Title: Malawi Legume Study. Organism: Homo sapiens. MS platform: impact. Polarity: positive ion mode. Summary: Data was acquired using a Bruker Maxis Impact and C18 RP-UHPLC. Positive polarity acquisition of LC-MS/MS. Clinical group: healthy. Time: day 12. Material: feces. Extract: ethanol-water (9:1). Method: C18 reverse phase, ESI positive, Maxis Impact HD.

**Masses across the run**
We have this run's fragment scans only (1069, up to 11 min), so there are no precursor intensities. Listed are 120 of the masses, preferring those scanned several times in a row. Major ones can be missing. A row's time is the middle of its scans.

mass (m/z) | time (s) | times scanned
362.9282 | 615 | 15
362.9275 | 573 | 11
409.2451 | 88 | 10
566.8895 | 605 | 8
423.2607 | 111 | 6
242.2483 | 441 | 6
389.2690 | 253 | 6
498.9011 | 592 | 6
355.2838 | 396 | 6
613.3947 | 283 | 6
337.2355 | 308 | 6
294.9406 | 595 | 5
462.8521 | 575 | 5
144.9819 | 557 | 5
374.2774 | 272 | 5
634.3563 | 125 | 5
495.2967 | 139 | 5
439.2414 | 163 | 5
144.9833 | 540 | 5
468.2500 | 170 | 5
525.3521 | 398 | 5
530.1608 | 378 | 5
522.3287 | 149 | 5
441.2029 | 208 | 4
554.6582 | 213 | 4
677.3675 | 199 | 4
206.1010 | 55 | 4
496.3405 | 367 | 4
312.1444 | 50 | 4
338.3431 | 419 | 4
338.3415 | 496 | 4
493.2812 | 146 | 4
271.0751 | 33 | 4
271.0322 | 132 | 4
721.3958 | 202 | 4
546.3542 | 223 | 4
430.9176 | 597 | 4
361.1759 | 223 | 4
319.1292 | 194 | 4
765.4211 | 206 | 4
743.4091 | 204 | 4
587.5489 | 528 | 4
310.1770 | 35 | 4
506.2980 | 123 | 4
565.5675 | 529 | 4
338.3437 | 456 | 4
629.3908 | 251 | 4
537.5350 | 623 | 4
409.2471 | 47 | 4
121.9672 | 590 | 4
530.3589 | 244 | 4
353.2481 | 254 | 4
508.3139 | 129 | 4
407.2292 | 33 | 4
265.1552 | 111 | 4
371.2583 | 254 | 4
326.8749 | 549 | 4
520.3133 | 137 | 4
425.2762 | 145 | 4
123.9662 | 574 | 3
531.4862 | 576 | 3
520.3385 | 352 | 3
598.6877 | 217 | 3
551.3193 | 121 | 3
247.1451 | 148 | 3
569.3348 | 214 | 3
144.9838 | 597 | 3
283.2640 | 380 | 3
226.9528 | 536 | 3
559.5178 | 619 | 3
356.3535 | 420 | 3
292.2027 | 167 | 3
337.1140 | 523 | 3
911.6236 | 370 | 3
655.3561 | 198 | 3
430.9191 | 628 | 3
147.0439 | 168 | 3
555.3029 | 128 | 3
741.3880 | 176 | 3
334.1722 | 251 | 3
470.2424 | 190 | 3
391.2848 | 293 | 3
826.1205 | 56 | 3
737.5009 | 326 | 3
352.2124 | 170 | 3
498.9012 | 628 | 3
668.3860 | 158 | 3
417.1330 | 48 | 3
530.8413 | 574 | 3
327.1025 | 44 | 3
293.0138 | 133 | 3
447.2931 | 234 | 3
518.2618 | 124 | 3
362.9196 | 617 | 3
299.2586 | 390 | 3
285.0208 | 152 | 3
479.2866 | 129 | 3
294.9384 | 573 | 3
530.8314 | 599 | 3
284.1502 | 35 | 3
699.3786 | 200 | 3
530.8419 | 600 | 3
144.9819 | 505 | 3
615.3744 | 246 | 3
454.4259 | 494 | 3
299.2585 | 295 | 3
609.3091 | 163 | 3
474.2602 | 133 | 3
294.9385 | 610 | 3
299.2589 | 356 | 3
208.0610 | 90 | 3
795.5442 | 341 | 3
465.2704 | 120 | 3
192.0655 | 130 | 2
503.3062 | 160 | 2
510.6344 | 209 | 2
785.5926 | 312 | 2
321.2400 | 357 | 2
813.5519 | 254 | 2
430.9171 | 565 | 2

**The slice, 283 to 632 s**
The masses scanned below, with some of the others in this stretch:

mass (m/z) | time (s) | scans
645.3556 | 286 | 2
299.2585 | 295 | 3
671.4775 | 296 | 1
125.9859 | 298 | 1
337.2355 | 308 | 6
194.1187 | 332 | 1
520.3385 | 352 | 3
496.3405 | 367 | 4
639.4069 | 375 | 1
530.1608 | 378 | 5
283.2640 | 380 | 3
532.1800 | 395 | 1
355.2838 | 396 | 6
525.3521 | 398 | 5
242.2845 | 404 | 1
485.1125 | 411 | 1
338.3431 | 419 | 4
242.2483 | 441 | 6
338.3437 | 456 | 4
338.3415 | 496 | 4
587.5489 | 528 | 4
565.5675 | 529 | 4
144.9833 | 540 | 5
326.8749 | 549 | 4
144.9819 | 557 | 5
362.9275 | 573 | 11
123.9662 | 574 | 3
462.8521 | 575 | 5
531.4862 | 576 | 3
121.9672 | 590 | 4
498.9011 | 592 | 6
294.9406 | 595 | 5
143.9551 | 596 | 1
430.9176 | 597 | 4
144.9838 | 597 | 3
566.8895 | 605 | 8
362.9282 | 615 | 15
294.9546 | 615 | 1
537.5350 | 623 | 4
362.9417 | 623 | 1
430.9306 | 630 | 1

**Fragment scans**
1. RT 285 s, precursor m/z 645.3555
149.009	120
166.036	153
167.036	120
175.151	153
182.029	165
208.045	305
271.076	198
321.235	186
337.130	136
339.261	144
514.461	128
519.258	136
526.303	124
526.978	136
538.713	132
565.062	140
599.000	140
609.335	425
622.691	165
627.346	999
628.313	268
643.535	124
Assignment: Mass differences fit H2O to 627.346, 2 H2O to 609.335.

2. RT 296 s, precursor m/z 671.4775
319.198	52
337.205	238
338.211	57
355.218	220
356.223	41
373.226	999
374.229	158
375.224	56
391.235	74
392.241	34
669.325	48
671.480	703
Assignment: Formula candidates: C36H68N2O7P+ 0.12.

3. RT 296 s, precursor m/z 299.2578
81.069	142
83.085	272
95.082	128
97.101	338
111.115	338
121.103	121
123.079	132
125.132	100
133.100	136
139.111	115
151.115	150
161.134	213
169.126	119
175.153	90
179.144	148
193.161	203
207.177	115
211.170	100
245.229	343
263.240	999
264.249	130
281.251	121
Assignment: Ion formula C18H35O3+; adduct and structure open. This scan alone may not settle the call.

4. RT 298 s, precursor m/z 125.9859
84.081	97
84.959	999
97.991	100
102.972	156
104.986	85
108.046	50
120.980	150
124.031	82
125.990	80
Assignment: Reads as calcium adduct ion (CaC3H4NO2+).

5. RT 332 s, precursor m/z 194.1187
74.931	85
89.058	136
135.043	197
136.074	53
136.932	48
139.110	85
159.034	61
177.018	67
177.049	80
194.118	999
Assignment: Tentative composition C11H16NO2+. This scan alone may not settle the call.

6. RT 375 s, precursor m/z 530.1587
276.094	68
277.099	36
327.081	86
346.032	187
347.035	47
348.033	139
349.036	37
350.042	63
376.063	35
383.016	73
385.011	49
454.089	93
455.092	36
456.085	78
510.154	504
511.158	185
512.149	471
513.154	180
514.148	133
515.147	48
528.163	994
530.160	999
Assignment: Mass differences fit H2O to 512.149, HF to 510.154.

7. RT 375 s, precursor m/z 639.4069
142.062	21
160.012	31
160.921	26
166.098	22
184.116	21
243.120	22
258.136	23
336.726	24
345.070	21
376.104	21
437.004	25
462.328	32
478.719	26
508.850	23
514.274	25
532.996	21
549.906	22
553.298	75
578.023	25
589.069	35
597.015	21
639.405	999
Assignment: Tentatively Nonoxynol-9, CCCCCCCCCc1ccc(OCCOCCOCCOCCOCCOCCOCCOCCOCCO)cc1 (C33H60O10, [M+Na]+).

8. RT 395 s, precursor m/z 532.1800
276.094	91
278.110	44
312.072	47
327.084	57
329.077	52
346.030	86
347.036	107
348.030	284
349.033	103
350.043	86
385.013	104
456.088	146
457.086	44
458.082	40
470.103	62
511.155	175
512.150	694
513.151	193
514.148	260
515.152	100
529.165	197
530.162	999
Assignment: Unassigned.

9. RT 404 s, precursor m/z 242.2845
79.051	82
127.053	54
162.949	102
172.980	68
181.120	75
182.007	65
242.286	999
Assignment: Tentative composition C16H36N+.

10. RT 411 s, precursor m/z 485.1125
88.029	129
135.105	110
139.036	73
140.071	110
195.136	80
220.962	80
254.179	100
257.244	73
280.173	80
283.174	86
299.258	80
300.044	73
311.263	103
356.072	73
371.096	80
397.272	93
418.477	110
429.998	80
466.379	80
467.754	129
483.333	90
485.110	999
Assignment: Tentative composition C23H21F3N2NaO3S+. Another ion of the same compound would help confirm this.

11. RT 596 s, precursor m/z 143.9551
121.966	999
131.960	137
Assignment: Reads as inorganic or metal-containing ion.

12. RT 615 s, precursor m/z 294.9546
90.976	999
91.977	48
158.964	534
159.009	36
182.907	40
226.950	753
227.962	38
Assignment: Reads as inorganic or metal-containing ion.

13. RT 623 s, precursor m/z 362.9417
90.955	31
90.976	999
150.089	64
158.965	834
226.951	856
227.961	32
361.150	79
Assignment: Reads as inorganic or metal-containing ion.

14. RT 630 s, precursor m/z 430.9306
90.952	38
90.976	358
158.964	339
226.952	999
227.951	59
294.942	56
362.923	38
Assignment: Reads as inorganic or metal-containing ion.

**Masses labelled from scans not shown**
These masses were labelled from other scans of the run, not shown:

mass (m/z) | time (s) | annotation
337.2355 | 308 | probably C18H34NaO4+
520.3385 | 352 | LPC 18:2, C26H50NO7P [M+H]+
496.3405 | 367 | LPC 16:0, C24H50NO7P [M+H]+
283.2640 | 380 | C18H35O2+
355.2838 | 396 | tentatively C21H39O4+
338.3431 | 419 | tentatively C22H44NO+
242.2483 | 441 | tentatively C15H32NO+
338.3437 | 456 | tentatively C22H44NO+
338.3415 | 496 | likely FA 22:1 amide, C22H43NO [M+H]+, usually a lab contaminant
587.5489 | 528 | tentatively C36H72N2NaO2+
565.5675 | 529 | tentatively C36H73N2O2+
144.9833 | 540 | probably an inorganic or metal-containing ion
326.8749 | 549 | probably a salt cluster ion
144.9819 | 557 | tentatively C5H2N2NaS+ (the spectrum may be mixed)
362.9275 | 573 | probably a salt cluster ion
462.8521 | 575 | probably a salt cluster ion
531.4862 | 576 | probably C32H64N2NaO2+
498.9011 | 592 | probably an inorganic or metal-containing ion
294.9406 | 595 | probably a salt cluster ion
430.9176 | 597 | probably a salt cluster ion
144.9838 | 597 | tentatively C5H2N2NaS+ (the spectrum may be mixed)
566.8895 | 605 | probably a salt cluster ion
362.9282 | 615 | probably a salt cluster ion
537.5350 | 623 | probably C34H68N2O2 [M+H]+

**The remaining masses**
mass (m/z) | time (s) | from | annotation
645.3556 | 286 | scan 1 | unlabelled
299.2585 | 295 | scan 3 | probably C18H35O3+
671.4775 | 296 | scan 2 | unlabelled
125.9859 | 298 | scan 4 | probably a calcium adduct ion
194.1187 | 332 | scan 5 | tentatively C11H16NO2+
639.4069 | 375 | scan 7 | tentatively Nonoxynol-9, C33H60O10 [M+Na]+, usually a lab contaminant
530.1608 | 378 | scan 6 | unlabelled
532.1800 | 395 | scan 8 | unlabelled
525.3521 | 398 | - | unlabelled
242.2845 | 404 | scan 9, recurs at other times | tentatively C16H36N+ (perhaps background, or a peak's tail)
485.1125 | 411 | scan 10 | tentatively C23H21F3N2NaO3S+
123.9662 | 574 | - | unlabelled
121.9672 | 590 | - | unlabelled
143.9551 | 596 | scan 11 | probably an inorganic or metal-containing ion
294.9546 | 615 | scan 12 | probably an inorganic or metal-containing ion
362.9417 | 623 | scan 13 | probably an inorganic or metal-containing ion
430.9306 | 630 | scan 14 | probably an inorganic or metal-containing ion